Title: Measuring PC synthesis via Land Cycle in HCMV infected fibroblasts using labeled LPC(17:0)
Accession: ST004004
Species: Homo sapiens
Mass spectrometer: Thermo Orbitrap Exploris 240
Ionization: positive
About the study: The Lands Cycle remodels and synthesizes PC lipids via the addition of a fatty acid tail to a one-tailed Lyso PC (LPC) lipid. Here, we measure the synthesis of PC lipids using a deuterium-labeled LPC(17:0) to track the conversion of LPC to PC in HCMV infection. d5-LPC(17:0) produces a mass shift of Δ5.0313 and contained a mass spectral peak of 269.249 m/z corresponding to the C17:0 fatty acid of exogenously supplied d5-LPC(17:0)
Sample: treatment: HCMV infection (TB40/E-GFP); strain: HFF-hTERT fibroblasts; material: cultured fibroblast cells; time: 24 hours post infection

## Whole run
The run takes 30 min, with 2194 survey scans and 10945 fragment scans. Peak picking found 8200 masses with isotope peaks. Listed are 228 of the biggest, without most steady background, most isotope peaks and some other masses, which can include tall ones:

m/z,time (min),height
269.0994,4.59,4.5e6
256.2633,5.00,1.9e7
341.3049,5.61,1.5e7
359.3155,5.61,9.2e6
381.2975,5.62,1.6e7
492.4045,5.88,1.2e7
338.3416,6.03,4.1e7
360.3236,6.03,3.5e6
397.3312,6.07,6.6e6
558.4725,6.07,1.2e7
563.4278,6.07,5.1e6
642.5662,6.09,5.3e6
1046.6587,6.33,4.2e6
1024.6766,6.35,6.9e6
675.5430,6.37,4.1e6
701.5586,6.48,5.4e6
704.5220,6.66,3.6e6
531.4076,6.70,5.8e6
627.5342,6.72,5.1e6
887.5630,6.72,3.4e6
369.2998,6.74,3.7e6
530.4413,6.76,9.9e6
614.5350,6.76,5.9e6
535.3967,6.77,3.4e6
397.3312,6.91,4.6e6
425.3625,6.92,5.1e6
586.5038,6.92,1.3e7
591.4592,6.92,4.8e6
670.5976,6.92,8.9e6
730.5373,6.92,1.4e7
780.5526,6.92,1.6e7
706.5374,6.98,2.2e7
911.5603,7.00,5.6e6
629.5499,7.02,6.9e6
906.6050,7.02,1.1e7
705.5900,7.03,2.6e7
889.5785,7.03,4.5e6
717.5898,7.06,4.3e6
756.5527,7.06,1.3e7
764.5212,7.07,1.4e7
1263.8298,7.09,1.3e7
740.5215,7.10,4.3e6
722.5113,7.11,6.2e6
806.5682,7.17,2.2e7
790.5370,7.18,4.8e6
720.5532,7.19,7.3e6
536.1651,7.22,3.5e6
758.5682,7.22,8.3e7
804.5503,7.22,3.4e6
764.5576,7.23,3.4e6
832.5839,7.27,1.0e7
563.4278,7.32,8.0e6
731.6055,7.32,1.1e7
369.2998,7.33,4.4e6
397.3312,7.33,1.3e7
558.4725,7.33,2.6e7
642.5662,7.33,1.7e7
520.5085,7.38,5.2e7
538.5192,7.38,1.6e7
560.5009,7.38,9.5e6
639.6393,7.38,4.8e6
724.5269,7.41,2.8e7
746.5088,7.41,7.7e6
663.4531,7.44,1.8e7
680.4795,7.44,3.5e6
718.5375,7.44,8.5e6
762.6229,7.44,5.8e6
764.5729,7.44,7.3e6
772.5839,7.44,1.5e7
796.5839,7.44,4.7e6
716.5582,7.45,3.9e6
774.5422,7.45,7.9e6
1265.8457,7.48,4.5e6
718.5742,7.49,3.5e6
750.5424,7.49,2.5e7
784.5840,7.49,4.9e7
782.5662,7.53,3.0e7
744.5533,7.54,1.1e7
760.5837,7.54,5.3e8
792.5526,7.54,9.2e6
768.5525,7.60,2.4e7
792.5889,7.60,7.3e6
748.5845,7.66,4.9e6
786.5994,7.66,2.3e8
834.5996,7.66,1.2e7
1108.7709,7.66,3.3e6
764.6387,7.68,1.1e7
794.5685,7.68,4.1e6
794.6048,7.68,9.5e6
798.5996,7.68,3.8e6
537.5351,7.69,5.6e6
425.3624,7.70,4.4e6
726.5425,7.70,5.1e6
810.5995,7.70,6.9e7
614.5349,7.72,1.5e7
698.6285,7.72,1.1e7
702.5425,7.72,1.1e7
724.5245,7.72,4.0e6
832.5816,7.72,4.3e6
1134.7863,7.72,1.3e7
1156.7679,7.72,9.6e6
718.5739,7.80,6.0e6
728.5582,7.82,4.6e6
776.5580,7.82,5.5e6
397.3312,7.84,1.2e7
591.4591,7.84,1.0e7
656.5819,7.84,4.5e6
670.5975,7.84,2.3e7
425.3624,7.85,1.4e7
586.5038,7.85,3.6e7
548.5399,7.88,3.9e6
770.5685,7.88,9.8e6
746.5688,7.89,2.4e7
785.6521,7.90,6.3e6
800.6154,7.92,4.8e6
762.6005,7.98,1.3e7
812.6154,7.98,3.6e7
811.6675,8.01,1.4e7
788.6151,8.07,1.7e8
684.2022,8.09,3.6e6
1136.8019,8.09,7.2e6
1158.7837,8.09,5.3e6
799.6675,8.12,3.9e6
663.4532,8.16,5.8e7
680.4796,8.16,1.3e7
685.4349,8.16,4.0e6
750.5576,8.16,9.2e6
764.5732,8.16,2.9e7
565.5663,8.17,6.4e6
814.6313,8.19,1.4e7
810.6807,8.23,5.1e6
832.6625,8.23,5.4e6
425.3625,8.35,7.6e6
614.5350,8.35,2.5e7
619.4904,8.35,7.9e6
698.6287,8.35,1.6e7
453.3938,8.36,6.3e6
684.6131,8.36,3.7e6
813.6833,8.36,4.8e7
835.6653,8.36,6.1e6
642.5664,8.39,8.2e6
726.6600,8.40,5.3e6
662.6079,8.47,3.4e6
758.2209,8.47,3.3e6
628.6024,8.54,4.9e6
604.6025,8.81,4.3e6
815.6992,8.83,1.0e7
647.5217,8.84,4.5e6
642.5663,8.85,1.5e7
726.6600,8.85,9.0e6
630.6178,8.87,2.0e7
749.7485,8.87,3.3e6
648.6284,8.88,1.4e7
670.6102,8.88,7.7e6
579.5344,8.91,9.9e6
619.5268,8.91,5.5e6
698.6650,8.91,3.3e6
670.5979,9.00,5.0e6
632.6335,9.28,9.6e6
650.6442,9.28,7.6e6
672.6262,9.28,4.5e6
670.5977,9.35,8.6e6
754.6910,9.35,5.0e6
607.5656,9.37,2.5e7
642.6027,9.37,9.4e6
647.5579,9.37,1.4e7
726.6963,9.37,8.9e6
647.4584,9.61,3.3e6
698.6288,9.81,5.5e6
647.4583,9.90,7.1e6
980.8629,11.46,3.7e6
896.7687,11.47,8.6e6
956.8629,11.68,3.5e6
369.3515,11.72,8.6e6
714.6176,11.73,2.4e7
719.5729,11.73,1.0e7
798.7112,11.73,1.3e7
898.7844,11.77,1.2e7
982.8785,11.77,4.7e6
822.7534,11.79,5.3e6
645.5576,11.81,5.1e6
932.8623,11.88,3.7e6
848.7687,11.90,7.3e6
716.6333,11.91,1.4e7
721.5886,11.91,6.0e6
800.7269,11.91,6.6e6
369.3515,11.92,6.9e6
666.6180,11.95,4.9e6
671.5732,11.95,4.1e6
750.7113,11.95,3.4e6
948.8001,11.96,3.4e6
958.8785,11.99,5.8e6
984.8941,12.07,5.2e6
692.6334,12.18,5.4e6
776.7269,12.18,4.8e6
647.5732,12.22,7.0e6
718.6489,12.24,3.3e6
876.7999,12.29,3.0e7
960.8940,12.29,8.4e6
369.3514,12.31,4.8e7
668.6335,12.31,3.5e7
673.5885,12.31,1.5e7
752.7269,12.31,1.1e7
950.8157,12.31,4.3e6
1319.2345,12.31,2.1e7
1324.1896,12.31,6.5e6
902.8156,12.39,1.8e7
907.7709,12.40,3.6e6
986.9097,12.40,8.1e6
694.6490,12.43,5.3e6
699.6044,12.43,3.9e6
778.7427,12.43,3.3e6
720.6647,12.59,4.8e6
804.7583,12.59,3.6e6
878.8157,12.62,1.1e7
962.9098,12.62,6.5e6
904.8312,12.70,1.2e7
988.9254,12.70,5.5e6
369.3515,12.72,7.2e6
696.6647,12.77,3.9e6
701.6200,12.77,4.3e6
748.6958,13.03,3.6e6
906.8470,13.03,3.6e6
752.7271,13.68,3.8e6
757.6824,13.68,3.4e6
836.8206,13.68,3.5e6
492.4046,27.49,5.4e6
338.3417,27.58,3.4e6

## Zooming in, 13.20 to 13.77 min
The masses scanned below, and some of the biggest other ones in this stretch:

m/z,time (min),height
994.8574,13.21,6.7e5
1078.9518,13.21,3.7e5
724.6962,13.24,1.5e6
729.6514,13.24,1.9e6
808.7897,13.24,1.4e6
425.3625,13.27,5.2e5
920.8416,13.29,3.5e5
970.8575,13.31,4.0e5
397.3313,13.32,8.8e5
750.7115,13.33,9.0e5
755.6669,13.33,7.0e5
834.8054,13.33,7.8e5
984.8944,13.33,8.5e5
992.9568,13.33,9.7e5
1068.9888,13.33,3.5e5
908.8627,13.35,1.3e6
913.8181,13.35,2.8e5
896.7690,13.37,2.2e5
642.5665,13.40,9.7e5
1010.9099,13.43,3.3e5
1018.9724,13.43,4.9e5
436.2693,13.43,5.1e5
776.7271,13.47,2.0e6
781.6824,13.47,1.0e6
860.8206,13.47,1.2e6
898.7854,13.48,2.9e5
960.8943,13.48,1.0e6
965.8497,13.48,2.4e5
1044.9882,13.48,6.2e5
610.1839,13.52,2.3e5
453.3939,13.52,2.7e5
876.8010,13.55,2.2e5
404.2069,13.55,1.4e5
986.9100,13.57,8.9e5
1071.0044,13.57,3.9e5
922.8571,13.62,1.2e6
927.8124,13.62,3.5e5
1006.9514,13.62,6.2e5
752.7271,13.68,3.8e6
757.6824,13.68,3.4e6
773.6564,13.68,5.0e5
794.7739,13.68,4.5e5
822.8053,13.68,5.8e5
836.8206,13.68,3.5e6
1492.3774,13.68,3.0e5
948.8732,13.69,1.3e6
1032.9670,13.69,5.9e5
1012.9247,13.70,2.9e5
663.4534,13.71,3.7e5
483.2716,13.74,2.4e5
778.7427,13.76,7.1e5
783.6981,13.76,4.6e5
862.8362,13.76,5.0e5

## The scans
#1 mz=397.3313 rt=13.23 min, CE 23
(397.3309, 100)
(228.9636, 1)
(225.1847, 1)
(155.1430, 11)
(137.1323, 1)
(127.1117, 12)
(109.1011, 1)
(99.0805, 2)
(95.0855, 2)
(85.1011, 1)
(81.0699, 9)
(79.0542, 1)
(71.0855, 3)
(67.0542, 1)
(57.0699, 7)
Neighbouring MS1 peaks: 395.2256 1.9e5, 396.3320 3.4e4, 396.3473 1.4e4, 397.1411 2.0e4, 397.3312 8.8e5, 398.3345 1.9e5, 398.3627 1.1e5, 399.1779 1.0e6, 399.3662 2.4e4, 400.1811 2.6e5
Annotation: Composition C24H45O4+; not identified further. Likely class: Fatty Acyls. May be an in-source fragment.
Fragment ions:
57.0699: C4H9+
67.0542: C5H7+
71.0855: C5H11+
79.0542: C6H7+
81.0699: C6H9+
85.1011: C6H13+
95.0855: C7H11+
99.0805: C6H11O+
109.1011: C8H13+
127.1117: C8H15O+
137.1323: C10H17+
155.1430: C10H19O+
225.1847: C14H25O2+
397.3309: C24H45O4+ (precursor)

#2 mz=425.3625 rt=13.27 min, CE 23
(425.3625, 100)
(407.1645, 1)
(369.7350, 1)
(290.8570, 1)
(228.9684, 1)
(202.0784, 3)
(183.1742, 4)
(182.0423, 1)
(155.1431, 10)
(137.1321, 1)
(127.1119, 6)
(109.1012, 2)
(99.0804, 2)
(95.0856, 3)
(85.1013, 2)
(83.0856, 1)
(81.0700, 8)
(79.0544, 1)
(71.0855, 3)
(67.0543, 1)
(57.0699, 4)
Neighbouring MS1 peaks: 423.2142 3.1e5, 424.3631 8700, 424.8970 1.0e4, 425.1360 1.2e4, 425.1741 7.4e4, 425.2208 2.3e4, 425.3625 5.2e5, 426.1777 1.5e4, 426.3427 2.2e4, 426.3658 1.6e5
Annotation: Composition C26H49O4+; not identified further. May be an in-source fragment.
Fragment ions:
57.0699: C4H9+
67.0543: C5H7+
71.0855: C5H11+
79.0544: C6H7+
81.0700: C6H9+
83.0856: C6H11+
85.1013: C6H13+
95.0856: C7H11+
99.0804: C6H11O+
109.1012: C8H13+
127.1119: C8H15O+
137.1321: C10H17+
155.1431: C10H19O+
183.1742: C12H23O+
425.3625: C26H49O4+ (precursor)

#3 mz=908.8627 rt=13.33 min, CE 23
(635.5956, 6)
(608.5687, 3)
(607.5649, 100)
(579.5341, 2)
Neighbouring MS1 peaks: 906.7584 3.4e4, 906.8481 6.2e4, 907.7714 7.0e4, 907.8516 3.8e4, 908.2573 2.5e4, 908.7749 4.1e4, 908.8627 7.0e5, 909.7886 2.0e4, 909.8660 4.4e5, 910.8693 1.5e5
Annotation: [M+NH4]+ of TG 54:0, C57H110O6 (rule-based lipid annotation).
Fragment ions:
607.5649: C39H75O4+
635.5956: C41H79O4+

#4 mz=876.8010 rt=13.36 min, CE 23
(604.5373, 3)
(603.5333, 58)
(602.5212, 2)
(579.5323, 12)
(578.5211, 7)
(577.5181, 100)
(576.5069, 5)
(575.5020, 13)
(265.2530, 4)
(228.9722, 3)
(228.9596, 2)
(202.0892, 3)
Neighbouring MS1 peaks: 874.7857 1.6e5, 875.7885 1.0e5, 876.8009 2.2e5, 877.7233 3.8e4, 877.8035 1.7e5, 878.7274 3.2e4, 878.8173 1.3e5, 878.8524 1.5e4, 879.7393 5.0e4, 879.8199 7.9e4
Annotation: triacylglycerol; TG 52:2; C55H102O6; [M+NH4]+. Sum composition; the individual chains are not resolved.
Fragment ions:
575.5020: C37H67O4+
577.5181: C37H69O4+
603.5333: C39H71O4+

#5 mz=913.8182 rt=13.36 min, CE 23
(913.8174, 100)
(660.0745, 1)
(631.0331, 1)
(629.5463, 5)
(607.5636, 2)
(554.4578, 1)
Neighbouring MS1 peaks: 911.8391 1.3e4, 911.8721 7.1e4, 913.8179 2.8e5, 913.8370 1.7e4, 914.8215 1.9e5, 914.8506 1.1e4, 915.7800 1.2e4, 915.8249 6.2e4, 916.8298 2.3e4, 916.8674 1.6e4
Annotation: Appears at about the same time as scan 3, and together they fit one molecule, C57H110O6, as [M+NH4]+ there and [M+Na]+ here. That would make the ion C57H110NaO6+.
Fragment ions:
607.5636: C37H76NaO4+
629.5463: C39H74NaO4+
913.8174: C57H110NaO6+ (precursor)

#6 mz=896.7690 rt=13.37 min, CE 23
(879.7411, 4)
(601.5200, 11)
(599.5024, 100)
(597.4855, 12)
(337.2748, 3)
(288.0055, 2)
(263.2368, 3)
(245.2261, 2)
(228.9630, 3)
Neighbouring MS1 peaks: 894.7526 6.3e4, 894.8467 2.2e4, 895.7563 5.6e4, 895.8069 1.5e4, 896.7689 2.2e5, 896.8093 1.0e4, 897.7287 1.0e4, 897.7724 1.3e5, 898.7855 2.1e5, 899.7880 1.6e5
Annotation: Lipid: TG 54:6 (C57H98O6, [M+NH4]+). Only the total of carbons and double bonds is known.
Fragment ions:
599.5024: C39H67O4+
601.5200: C39H69O4+

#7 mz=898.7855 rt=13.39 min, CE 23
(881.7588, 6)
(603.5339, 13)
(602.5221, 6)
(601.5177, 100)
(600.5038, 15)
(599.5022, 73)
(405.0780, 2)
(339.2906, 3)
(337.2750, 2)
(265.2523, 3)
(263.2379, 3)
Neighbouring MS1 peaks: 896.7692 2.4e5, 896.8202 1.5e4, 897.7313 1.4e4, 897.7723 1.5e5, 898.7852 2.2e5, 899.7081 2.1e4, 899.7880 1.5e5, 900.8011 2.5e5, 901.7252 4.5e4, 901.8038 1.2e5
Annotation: Ion C57H104NO6+, likely [M+NH4]+ of C57H100O6; structure open.
Fragment ions:
599.5022: C39H67O4+
601.5177: C39H69O4+
603.5339: C39H71O4+
881.7588: C57H101O6+ loss of NH3

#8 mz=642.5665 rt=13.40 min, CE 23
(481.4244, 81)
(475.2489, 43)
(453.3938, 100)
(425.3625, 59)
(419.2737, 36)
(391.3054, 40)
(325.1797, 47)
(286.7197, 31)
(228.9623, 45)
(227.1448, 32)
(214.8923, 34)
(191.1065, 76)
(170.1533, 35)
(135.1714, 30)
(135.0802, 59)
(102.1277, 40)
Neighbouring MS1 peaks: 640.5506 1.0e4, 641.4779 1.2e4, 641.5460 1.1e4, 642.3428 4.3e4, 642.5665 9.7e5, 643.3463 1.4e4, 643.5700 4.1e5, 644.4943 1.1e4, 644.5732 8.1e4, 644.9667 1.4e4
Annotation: Composition C38H76NO6+; not identified further. Likely class: Glycerolipids.
Fragment ions:
135.0802: C9H11O+
170.1533: C10H20NO+
191.1065: C12H15O2+
391.3054: C21H43O6+
425.3625: C26H49O4+
453.3938: C28H53O4+
481.4244: C30H57O4+

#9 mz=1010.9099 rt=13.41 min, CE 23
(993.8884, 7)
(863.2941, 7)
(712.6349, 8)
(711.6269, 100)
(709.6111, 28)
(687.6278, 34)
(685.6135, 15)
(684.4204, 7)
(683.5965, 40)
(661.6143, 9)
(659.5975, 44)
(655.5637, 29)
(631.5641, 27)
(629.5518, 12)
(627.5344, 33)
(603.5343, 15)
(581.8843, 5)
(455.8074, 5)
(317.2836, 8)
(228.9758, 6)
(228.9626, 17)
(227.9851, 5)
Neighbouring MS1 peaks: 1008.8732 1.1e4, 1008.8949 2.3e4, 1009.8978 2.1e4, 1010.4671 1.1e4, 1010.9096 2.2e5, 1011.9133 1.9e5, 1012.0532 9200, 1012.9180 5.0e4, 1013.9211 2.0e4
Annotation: Lipid: TG 62:5 (C65H116O6, [M+NH4]+). Sum composition; the individual chains are not resolved.
Fragment ions:
317.2836: C22H37O+
603.5343: C39H71O4+
627.5344: C41H71O4+
629.5518: C41H73O4+
631.5641: C41H75O4+
655.5637: C43H75O4+
659.5975: C43H79O4+
661.6143: C43H81O4+
683.5965: C45H79O4+
685.6135: C45H81O4+
687.6278: C45H83O4+
709.6111: C47H81O4+
711.6269: C47H83O4+

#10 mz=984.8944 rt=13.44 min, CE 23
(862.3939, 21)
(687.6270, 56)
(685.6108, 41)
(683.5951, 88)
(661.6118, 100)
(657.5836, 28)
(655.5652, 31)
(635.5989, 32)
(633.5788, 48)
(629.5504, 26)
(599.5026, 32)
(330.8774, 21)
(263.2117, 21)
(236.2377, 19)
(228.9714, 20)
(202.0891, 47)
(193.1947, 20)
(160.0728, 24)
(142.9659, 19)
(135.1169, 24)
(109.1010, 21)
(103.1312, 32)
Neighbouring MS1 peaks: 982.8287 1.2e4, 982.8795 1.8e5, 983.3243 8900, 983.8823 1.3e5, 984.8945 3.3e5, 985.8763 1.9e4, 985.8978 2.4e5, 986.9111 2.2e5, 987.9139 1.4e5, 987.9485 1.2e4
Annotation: Composition C63H118NO6+; not identified further. Likely class: Glycerolipids.
Fragment ions:
109.1010: C8H13+
135.1169: C10H15+
193.1947: C14H25+
236.2377: C16H30N+
599.5026: C39H67O4+
629.5504: C41H73O4+
655.5652: C43H75O4+
661.6118: C43H81O4+
683.5951: C45H79O4+
685.6108: C45H81O4+
687.6270: C45H83O4+

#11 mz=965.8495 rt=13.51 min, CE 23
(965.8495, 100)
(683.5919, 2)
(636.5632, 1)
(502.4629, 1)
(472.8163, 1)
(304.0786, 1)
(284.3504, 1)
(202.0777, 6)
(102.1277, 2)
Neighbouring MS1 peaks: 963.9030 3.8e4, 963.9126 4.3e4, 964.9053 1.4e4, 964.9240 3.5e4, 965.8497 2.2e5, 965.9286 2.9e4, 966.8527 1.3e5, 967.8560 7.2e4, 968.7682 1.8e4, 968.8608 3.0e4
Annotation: Composition C61H114NaO6+; not identified further. This ion alone may not settle the call.

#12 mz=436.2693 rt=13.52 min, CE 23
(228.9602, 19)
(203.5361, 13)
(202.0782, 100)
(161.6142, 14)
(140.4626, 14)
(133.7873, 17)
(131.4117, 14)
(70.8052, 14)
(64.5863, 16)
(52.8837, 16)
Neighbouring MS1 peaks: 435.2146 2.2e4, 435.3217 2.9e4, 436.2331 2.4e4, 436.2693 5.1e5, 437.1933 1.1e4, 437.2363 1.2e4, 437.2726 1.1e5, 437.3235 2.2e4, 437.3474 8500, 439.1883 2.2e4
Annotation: Ion formula probably C24H38NO6+. This scan alone may not settle the call. Some main peaks are unassigned, so the spectrum may be mixed.

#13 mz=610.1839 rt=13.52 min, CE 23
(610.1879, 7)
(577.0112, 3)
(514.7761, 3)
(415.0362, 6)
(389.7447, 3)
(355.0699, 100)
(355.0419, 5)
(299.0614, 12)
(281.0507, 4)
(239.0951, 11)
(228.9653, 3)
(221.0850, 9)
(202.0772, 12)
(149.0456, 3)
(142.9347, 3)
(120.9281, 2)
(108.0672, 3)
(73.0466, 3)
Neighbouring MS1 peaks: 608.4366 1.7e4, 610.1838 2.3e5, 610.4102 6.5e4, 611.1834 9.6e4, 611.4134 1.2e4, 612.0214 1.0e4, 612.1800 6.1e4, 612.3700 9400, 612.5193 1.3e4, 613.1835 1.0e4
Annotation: Reads as siloxane background ion.

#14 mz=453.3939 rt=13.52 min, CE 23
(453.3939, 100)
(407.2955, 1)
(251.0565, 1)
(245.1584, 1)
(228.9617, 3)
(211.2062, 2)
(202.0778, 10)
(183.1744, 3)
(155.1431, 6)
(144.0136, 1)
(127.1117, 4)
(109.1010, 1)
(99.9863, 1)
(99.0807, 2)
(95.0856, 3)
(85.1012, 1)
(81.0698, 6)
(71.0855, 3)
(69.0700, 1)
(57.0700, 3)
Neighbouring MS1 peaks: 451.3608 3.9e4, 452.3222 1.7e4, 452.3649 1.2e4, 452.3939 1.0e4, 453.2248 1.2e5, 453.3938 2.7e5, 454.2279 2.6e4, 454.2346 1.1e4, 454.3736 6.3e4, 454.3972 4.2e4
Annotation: Composition C28H53O4+; not identified further. May be an in-source fragment.
Fragment ions:
57.0700: C4H9+
69.0700: C5H9+
71.0855: C5H11+
81.0698: C6H9+
85.1012: C6H13+
95.0856: C7H11+
99.0807: C6H11O+
109.1010: C8H13+
127.1117: C8H15O+
155.1431: C10H19O+
183.1744: C12H23O+
211.2062: C14H27O+
453.3939: C28H53O4+ (precursor)

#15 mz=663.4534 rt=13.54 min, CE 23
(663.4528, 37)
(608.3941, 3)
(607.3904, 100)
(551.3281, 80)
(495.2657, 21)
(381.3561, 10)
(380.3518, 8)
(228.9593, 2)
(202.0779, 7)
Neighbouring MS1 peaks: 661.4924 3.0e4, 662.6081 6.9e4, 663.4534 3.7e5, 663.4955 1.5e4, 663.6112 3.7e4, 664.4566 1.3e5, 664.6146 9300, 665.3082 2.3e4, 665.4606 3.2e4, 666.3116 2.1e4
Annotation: Likely Tris(2,4-di-tert-butylphenyl)phosphate, CC(C)(C)c1ccc(OP(=O)(Oc2ccc(C(C)(C)C)cc2C(C)(C)C)Oc2ccc(C(C)(C)C)cc2C(C)(C)C)c(C(C)(C)C)c1 (C42H63O4P, [M+H]+).
Fragment ions:
495.2657: C30H40O4P+
551.3281: C34H48O4P+
607.3904: C38H56O4P+ loss of C4H8
663.4528: C42H64O4P+ (precursor)
Candidates for C42H63O4P [M+H]+, with the chance of each:
78% Tris(2,4-di-tert-butylphenyl)phosphate, CC(C)(C)c1ccc(OP(=O)(Oc2ccc(C(C)(C)C)cc2C(C)(C)C)Oc2ccc(C(C)(C)C)cc2C(C)(C)C)c(C(C)(C)C)c1
22% something else

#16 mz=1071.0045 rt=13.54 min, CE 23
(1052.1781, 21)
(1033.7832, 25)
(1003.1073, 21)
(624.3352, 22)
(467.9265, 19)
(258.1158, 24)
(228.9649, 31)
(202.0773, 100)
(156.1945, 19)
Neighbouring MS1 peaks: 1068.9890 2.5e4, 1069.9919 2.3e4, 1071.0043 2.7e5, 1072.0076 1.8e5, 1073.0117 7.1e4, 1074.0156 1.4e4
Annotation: Ion formula probably C69H132NO6+. Some main peaks are unassigned, so the spectrum may be mixed.

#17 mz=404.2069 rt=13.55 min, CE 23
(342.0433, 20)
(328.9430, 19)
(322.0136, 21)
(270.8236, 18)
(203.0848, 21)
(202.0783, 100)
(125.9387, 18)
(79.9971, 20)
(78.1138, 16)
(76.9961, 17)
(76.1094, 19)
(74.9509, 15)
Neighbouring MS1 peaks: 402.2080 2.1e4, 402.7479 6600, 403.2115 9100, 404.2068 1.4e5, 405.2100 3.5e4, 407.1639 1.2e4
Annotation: Ion formula probably C22H30NO6+. This scan alone may not settle the call. Some main peaks are unassigned, so the spectrum may be mixed.

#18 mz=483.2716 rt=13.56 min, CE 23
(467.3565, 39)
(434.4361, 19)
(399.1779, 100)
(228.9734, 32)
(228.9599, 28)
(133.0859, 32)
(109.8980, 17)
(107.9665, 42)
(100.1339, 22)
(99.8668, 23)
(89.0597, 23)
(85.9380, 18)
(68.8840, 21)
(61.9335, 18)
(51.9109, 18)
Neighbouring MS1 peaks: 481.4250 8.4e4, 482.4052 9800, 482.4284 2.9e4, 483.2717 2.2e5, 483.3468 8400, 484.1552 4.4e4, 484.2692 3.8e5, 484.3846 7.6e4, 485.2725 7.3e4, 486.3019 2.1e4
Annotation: No formula scored well. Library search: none.

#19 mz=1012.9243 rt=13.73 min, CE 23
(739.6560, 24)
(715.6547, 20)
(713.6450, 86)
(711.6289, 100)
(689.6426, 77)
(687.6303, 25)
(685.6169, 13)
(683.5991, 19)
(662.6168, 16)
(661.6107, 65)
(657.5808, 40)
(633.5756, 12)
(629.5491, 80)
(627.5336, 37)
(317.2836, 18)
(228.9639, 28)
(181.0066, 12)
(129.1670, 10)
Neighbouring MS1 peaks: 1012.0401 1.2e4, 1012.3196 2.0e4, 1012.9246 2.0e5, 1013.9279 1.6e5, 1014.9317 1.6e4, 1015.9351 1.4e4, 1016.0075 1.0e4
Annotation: [M+NH4]+ of TG 62:4, C65H118O6 (rule-based lipid annotation).
Fragment ions:
317.2836: C22H37O+
627.5336: C41H71O4+
629.5491: C41H73O4+
657.5808: C43H77O4+
661.6107: C43H81O4+
687.6303: C45H83O4+
689.6426: C45H85O4+
711.6289: C47H83O4+
713.6450: C47H85O4+

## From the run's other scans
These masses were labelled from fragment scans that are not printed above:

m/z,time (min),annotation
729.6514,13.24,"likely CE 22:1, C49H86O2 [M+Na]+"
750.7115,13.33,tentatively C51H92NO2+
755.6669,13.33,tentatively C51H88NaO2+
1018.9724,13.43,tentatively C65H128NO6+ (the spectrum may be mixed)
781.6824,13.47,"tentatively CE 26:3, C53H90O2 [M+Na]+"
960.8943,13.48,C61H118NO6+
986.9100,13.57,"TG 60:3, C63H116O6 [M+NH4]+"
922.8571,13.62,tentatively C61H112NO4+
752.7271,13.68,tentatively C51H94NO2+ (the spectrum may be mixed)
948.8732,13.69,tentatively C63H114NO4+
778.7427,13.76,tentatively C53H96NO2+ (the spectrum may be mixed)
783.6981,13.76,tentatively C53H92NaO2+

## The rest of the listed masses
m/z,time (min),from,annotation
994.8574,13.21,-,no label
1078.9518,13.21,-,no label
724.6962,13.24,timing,probably [M+NH4]+ of the molecule that gives 729.6514 (likely CE 22:1)
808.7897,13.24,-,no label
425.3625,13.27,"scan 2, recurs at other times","C26H49O4+ (perhaps background, or a peak's tail)"
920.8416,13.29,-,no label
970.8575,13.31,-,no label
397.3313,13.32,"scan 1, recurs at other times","C24H45O4+ (perhaps background, or a peak's tail)"
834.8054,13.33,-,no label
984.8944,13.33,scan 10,C63H118NO6+
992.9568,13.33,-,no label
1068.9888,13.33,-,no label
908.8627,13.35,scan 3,"TG 54:0, C57H110O6 [M+NH4]+"
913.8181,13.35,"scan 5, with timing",probably [M+Na]+ of the molecule that gives 908.8627 (TG 54:0)
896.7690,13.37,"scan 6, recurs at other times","TG 54:6, C57H98O6 [M+NH4]+ (perhaps background, or a peak's tail)"
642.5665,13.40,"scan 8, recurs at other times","C38H76NO6+ (perhaps background, or a peak's tail)"
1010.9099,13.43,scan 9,"TG 62:5, C65H116O6 [M+NH4]+"
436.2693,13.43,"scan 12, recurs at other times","tentatively C24H38NO6+ (the spectrum may be mixed) (perhaps background, or a peak's tail)"
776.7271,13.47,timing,probably [M+NH4]+ of the molecule that gives 781.6824 (tentatively CE 26:3)
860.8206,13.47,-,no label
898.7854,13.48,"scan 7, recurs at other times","probably C57H100O6 [M+NH4]+ (perhaps background, or a peak's tail)"
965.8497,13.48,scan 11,probably C61H114NaO6+
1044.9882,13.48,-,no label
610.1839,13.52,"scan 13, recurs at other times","probably a siloxane background ion (perhaps background, or a peak's tail)"
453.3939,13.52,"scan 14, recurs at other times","C28H53O4+ (perhaps background, or a peak's tail)"
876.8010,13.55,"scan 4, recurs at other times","TG 52:2, C55H102O6 [M+NH4]+ (perhaps background, or a peak's tail)"
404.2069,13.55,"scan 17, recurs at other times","tentatively C22H30NO6+ (the spectrum may be mixed) (perhaps background, or a peak's tail)"
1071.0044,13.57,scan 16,tentatively C69H132NO6+ (the spectrum may be mixed)
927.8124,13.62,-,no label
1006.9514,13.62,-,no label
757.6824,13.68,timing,probably [M+Na]+ of the molecule that gives 752.7271 (tentatively C51H90O2)
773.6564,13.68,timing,probably [M+K]+ of the molecule that gives 752.7271 (tentatively C51H90O2)
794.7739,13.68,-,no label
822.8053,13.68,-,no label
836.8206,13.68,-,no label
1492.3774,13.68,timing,probably [2M+Na]+ of the molecule that gives 752.7271 (tentatively C51H90O2)
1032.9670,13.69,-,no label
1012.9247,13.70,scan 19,"TG 62:4, C65H118O6 [M+NH4]+"
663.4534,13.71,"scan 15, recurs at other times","likely Tris(2,4-di-tert-butylphenyl)phosphate, C42H63O4P [M+H]+, usually a lab contaminant (perhaps background, or a peak's tail)"
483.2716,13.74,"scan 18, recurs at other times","no label (perhaps background, or a peak's tail)"
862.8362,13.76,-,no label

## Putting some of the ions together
- At 13.24 min, 2 masses probably come from one molecule, likely CE 22:1 (C49H86O2): 729.6514 [M+Na]+ and 724.6962 [M+NH4]+.
- At 13.35 min, 2 masses probably come from one molecule, TG 54:0 (C57H110O6): 908.8627 [M+NH4]+ and 913.8181 [M+Na]+.
- At 13.47 min, 2 masses probably come from one molecule, tentatively CE 26:3 (C53H90O2): 781.6824 [M+Na]+ and 776.7271 [M+NH4]+.
- At 13.68 min, 4 masses probably come from one molecule, C51H90O2: 752.7271 [M+NH4]+, 757.6824 [M+Na]+, 773.6564 [M+K]+ and 1492.3774 [2M+Na]+.